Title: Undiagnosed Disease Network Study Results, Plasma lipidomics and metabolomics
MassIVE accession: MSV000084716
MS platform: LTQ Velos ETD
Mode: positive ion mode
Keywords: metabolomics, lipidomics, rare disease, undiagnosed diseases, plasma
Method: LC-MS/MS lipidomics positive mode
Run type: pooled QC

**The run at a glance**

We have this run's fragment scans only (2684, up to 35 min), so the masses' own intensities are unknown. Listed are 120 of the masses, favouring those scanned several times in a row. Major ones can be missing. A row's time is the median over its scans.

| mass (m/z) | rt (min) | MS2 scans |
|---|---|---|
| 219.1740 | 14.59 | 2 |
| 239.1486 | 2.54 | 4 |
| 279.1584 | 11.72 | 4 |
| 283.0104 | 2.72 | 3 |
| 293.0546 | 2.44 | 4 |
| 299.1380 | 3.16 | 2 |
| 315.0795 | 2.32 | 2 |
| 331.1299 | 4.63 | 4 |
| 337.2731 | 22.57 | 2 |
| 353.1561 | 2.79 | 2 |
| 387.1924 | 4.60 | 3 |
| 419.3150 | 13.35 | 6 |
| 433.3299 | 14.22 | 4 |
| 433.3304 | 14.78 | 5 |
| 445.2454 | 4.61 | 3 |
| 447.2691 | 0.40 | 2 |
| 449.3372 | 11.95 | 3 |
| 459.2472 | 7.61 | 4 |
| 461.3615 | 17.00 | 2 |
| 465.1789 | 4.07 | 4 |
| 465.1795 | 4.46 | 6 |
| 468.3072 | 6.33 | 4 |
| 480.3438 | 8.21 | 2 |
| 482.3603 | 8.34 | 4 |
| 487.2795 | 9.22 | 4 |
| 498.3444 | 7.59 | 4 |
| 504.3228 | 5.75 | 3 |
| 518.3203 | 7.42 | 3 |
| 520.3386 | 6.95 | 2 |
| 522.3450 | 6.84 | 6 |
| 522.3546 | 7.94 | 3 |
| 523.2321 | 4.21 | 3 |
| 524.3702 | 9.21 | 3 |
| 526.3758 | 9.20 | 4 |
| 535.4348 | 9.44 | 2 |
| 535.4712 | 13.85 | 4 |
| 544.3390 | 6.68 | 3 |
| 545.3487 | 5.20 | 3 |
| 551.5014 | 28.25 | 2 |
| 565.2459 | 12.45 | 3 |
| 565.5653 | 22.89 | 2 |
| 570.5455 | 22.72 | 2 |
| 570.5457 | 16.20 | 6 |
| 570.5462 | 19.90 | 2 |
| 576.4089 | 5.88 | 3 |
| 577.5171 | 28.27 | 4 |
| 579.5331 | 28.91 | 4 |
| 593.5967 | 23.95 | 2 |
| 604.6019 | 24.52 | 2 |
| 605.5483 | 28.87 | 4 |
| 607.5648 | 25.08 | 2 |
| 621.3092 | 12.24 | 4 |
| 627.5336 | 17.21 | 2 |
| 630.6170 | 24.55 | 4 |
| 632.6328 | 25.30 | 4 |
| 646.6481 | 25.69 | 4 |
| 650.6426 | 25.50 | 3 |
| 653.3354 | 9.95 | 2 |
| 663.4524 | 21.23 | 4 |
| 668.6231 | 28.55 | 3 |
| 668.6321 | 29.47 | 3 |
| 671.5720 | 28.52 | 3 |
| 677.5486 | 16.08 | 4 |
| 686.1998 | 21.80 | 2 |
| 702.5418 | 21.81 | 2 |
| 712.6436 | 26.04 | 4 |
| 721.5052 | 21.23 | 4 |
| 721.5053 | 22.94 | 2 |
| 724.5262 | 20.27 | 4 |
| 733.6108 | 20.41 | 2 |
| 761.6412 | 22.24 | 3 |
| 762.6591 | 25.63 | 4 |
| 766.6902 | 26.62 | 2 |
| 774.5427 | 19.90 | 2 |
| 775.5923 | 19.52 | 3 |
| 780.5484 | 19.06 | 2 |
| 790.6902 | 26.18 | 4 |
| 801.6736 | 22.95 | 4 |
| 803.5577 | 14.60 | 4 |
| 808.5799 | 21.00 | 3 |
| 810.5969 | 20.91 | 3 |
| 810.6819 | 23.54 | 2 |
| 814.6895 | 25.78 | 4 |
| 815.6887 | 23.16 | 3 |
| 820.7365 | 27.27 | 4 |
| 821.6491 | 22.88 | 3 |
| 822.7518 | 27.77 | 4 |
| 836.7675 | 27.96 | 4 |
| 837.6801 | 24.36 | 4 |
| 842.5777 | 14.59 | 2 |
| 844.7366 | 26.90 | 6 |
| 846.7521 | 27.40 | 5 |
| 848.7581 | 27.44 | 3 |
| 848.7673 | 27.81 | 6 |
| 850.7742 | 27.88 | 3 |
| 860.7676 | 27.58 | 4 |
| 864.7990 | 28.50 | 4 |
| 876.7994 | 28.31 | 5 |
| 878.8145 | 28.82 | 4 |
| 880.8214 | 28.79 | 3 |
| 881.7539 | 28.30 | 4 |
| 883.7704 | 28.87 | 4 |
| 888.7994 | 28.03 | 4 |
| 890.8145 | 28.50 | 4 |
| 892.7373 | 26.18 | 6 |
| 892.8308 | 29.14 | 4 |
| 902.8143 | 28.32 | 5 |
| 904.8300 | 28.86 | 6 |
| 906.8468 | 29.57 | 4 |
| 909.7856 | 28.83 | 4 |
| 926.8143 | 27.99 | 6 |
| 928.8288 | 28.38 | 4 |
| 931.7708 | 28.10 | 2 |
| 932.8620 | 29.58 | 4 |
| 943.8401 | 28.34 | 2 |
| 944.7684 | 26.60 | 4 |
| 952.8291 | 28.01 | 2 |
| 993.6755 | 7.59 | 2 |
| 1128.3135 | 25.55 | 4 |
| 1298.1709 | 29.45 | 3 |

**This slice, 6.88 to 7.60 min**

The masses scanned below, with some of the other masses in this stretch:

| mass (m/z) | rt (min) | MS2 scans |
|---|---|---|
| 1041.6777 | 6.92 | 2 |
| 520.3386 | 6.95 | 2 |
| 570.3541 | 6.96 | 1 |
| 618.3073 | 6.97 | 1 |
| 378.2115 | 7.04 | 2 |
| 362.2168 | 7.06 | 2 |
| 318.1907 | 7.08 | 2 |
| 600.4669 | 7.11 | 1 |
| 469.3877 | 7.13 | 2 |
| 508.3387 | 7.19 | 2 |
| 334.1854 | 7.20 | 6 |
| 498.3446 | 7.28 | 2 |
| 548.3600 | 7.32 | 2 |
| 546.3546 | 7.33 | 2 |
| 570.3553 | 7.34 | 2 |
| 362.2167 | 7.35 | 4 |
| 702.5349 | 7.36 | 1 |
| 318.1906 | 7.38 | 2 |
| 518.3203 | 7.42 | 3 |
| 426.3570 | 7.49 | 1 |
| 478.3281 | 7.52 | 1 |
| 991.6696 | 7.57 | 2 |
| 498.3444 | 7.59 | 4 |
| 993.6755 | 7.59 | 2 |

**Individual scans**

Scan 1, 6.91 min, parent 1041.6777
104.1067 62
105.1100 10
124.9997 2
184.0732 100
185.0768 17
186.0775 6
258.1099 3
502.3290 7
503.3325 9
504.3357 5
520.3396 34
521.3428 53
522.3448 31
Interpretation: Ion formula probably C52H101N2O14P2+. What was isolated is the M+2 isotope of that ion. Confidence 0.78.

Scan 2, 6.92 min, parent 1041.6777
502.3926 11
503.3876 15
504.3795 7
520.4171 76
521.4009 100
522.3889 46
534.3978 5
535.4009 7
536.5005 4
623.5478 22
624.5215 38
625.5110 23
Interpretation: Ion formula probably C52H101N2O14P2+. What was isolated is the M+2 isotope of that ion.

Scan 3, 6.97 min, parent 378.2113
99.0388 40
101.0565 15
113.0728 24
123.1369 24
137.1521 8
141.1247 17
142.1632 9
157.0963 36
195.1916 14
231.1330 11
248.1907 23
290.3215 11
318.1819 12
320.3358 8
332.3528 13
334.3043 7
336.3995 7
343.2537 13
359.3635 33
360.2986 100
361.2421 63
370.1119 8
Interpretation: Ion formula probably C17H32NO8+. A better scan would help confirm this. Some main peaks are unassigned, so the spectrum may be mixed.

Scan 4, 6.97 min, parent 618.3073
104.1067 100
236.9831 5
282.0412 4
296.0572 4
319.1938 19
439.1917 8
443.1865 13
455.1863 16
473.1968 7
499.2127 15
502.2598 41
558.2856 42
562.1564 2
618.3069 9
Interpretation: Precursor loses C2H4O2 to 558.2856. By mass alone: 104.1067 C5H14NO+.

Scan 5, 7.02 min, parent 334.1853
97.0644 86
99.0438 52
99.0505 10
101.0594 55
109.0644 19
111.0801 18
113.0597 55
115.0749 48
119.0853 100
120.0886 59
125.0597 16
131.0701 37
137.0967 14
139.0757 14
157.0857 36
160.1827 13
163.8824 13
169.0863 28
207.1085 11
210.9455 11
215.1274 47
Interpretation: Ion C15H28NO7+, likely [M+NH4]+ of C15H24O7; structure open. A better scan would help confirm this. Confidence 0.75.
Fragment ions:
  97.0644 = C6H9O+
  99.0438 = C5H7O2+
  101.0594 = C5H9O2+
  109.0644 = C7H9O+
  111.0801 = C7H11O+
  113.0597 = C6H9O2+
  115.0749 = C6H11O2+
  119.0853 = C9H11+
  125.0597 = C7H9O2+
  131.0701 = C6H11O3+
  137.0967 = C9H13O+ (C6H15NO6 lost)
  139.0757 = C8H11O2+ (C7H17NO5 lost)
  157.0857 = C8H13O3+ (C7H15NO4 lost)
  169.0863 = C9H13O3+ (C6H15NO4 lost)
  215.1274 = C11H19O4+ (C4H9NO3 lost)

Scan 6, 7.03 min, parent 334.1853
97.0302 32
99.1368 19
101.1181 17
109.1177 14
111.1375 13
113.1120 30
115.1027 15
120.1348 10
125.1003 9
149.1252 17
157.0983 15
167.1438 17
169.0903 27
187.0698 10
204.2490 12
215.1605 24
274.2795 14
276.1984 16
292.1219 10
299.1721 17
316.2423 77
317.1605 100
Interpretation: Ion formula C15H28NO7+; adduct and structure open. A better scan would help confirm this.

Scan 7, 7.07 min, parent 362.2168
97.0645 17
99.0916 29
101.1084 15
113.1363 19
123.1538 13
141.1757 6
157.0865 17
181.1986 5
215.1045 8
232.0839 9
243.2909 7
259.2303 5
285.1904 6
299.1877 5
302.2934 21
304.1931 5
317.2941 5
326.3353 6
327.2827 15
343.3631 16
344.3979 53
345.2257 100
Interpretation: Ion formula C17H32NO7+; adduct and structure open. A better scan would help confirm this. Some main peaks are unassigned, so the spectrum may be mixed.

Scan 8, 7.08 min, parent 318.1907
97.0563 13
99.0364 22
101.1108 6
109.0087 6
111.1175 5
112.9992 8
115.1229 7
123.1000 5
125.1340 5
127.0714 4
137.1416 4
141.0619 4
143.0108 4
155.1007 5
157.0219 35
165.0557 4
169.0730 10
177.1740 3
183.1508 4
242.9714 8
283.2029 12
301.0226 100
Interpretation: Ion formula C15H28NO6+; adduct and structure open. A better scan would help confirm this. Some main peaks are unassigned, so the spectrum may be mixed.

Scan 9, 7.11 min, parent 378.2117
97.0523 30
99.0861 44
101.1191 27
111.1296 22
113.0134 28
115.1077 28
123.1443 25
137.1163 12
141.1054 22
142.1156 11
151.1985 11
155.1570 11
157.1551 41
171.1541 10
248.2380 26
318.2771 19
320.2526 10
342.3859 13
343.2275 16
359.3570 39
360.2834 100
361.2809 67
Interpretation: Ion formula probably C17H32NO8+. A better scan would help confirm this. Some main peaks are unassigned, so the spectrum may be mixed.

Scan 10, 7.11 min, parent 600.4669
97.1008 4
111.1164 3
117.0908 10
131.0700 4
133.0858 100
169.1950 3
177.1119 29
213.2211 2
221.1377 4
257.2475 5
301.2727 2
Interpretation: [M+NH4]+ of C30H62O10: Polidocanol, CCCCCCCCCCCCOCCOCCOCCOCCOCCOCCOCCOCCOCCO, or an isomer much like it. Confidence 0.91. Class: Organooxygen compounds.
Fragment ions:
  97.1008 = C7H13+
  117.0908 = C6H13O2+
  133.0858 = C6H13O3+
  177.1119 = C8H17O4+
  221.1377 = C10H21O5+
  257.2475 = C16H33O2+

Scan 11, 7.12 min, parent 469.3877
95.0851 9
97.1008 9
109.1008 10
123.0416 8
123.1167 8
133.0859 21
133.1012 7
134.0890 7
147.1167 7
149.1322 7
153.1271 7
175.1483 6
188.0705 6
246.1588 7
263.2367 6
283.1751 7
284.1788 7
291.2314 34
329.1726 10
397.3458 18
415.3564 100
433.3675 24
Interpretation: Ion formula probably C28H53O5+. Confidence 0.66.
Fragment ions:
  95.0851 = C7H11+
  97.1008 = C7H13+
  109.1008 = C8H13+
  123.1167 = C9H15+
  133.1012 = C10H13+
  147.1167 = C11H15+
  149.1322 = C11H17+
  153.1271 = C10H17O+
  175.1483 = C13H19+
  263.2367 = C18H31O+
  397.3458 = C28H45O+
  415.3564 = C28H47O2+ (3 H2O lost)
  433.3675 = C28H49O3+ (2 H2O lost)

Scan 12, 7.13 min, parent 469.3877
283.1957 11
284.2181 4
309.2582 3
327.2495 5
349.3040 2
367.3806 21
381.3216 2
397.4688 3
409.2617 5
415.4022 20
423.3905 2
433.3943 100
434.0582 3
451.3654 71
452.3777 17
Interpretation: Ion formula probably C28H53O5+. A better scan would help confirm this. Some main peaks are unassigned, so the spectrum may be mixed.

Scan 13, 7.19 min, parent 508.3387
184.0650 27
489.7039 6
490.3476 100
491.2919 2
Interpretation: Ion formula probably C25H51NO7P+. A better scan would help confirm this. Some main peaks are unassigned, so the spectrum may be mixed.

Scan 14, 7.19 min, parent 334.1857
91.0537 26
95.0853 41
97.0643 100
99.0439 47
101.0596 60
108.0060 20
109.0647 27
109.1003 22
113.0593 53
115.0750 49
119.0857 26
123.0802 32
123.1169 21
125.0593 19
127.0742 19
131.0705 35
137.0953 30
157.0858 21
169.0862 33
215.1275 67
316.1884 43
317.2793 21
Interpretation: Ion C15H28NO7+, likely [M+NH4]+ of C15H24O7; structure open. A better scan would help confirm this. Confidence 0.72.
Fragment ions:
  91.0537 = C7H7+
  95.0853 = C7H11+
  97.0643 = C6H9O+
  99.0439 = C5H7O2+
  101.0596 = C5H9O2+
  109.0647 = C7H9O+
  109.1003 = C8H13+
  113.0593 = C6H9O2+
  115.0750 = C6H11O2+
  119.0857 = C9H11+
  123.0802 = C8H11O+
  123.1169 = C9H15+
  125.0593 = C7H9O2+
  127.0742 = C7H11O2+
  131.0705 = C6H11O3+
  137.0953 = C9H13O+ (C6H15NO6 lost)
  157.0858 = C8H13O3+ (C7H15NO4 lost)
  169.0862 = C9H13O3+ (C6H15NO4 lost)
  215.1275 = C11H19O4+ (C4H9NO3 lost)

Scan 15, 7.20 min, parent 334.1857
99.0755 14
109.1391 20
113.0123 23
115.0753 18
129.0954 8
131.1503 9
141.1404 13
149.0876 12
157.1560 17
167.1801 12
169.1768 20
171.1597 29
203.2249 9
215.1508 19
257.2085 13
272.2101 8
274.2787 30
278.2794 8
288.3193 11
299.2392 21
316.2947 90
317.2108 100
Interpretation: Ion formula C15H28NO7+; adduct and structure open. A better scan would help confirm this. Some main peaks are unassigned, so the spectrum may be mixed.

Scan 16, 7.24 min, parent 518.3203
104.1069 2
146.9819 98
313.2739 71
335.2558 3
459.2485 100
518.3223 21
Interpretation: Tentatively the lipid LPC 16:0 (C24H50NO7P, [M+Na]+). Confidence 0.64.
Fragment ions:
  146.9819 = C2H5NaO4P+
  313.2739 = C19H37O3+
  459.2485 = C21H41NaO7P+ (C3H9N lost)
  518.3223 = precursor

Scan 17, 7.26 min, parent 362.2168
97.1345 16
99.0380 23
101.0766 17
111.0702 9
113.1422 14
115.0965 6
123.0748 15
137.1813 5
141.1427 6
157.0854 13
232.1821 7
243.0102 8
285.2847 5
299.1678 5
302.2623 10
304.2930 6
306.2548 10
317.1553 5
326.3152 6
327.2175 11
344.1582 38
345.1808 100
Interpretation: Ion formula C17H32NO7+; adduct and structure open. A better scan would help confirm this.

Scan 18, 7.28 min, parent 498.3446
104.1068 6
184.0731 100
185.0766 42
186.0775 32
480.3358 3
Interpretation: Ion formula probably C24H51NO7P+. Confidence 0.89. Class: Glycerophospholipids. What was isolated is the M+2 isotope of that ion.

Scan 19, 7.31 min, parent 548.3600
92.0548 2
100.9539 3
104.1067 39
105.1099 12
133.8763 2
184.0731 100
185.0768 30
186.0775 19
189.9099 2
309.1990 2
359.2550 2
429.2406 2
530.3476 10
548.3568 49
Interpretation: Tentatively the lipid LPC 20:3 (C28H52NO7P, [M+H]+). What was isolated is the M+2 isotope of that ion. Confidence 0.53.

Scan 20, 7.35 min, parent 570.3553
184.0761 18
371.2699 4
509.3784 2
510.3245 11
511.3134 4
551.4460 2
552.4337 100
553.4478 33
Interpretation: Ion formula C30H53NO7P+; adduct and structure open. A better scan would help confirm this. Some main peaks are unassigned, so the spectrum may be mixed.

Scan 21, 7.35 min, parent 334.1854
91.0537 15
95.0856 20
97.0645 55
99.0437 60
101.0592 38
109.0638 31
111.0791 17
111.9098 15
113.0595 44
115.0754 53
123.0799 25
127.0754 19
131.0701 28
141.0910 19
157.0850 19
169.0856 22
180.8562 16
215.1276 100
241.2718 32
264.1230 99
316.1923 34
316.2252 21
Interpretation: Ion formula C15H28NO7+; adduct and structure open. A better scan would help confirm this. Confidence 0.94.
Fragment ions:
  91.0537 = C7H7+
  95.0856 = C7H11+
  97.0645 = C6H9O+
  99.0437 = C5H7O2+
  101.0592 = C5H9O2+
  109.0638 = C7H9O+
  113.0595 = C6H9O2+
  115.0754 = C6H11O2+
  123.0799 = C8H11O+
  127.0754 = C7H11O2+
  131.0701 = C6H11O3+
  141.0910 = C8H13O2+ (C7H15NO5 lost)
  157.0850 = C8H13O3+ (C7H15NO4 lost)
  169.0856 = C9H13O3+ (C6H15NO4 lost)
  215.1276 = C11H19O4+ (C4H9NO3 lost)
  264.1230 = C14H18NO4+

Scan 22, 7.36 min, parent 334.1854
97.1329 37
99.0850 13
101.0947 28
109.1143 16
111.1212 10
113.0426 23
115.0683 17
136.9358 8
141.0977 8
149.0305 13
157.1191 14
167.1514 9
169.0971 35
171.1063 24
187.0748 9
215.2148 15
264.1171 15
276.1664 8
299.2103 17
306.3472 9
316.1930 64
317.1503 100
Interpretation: Ion formula C15H28NO7+; adduct and structure open. A better scan would help confirm this. Some main peaks are unassigned, so the spectrum may be mixed.

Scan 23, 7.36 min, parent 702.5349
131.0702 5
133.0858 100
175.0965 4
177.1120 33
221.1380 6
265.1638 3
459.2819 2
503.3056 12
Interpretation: Ion C35H76NO12+, likely [M+NH4]+ of C35H72O12; structure open. Confidence 0.95. Class: Organooxygen compounds.
Chance of each structure for C35H72O12 [M+NH4]+:
  CCCCCCCCCCCCCOCCOCCOCCOCCOCCOCCOCCOCCOCCOCCOCCO 26%
  CC(C)CCCCCCCCCCOCCOCCOCCOCCOCCOCCOCCOCCOCCOCCOCCO 11%
  something else 63%
Fragment ions:
  131.0702 = C6H11O3+
  133.0858 = C6H13O3+
  175.0965 = C8H15O4+
  177.1120 = C8H17O4+
  221.1380 = C10H21O5+
  503.3056 = C22H47O12+ (C13H29N lost)

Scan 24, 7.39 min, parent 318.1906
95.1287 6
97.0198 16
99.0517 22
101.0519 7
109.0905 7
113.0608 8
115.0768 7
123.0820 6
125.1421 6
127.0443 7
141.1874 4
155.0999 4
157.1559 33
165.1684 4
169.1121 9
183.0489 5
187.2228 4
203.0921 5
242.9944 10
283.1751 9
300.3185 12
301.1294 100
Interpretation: Ion formula C15H28NO6+; adduct and structure open. A better scan would help confirm this. Some main peaks are unassigned, so the spectrum may be mixed.

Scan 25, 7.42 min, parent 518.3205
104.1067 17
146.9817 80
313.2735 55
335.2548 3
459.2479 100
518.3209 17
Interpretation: Tentatively the lipid LPC 16:0 (C24H50NO7P, [M+Na]+). Confidence 0.64.
Fragment ions:
  104.1067 = C5H14NO+
  146.9817 = C2H5NaO4P+
  313.2735 = C19H37O3+
  459.2479 = C21H41NaO7P+ (C3H9N lost)
  518.3209 = precursor

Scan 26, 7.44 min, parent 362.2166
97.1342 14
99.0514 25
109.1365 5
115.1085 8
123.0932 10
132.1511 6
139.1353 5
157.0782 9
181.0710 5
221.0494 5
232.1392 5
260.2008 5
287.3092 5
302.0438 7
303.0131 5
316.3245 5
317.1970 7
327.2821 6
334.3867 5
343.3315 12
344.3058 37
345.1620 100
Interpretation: Ion formula C17H32NO7+; adduct and structure open. A better scan would help confirm this. Some main peaks are unassigned, so the spectrum may be mixed.

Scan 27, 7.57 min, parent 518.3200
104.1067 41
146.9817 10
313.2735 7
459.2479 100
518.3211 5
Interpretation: Probably LPC 16:0, C24H50NO7P, as [M+Na]+. Confidence 0.73.
Fragment ions:
  104.1067 = C5H14NO+
  146.9817 = C2H5NaO4P+
  313.2735 = C19H37O3+
  459.2479 = C21H41NaO7P+ (C3H9N lost)
  518.3211 = precursor

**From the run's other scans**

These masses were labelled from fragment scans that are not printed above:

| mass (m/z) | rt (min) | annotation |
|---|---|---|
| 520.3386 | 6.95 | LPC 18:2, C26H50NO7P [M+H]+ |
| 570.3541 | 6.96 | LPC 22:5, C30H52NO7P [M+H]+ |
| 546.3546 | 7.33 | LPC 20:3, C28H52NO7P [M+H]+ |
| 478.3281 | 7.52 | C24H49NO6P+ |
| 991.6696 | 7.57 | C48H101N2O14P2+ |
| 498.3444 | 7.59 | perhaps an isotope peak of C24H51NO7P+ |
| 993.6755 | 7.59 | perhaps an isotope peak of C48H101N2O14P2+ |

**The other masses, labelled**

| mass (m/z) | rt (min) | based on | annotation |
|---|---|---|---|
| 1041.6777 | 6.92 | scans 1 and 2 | perhaps an isotope peak of C52H101N2O14P2+ |
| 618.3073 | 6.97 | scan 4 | unknown |
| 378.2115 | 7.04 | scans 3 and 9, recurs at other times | tentatively C17H32NO8+ (the spectrum may be mixed) (perhaps background, or a peak's tail) |
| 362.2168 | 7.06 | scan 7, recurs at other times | probably C17H32NO7+ (the spectrum may be mixed) (perhaps background, or a peak's tail) |
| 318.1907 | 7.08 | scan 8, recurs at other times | probably C15H28NO6+ (the spectrum may be mixed) (perhaps background, or a peak's tail) |
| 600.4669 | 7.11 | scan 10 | Polidocanol or an isomer, C30H62O10 [M+NH4]+, usually a lab contaminant |
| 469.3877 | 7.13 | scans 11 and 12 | tentatively C28H53O5+ |
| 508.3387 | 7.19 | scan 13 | tentatively C25H51NO7P+ (the spectrum may be mixed) |
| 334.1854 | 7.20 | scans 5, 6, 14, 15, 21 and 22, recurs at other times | probably C15H24O7 [M+NH4]+ (perhaps background, or a peak's tail) |
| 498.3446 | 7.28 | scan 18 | perhaps an isotope peak of C24H51NO7P+ |
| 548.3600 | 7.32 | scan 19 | perhaps an isotope peak of C28H53NO7P+ |
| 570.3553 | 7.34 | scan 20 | probably C30H53NO7P+ (the spectrum may be mixed) |
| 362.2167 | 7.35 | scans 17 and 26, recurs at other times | probably C17H32NO7+ (perhaps background, or a peak's tail) |
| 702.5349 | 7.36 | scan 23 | probably C35H72O12 [M+NH4]+ |
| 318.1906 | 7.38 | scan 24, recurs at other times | probably C15H28NO6+ (the spectrum may be mixed) (perhaps background, or a peak's tail) |
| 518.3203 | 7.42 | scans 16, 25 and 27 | likely LPC 16:0, C24H50NO7P [M+Na]+ |
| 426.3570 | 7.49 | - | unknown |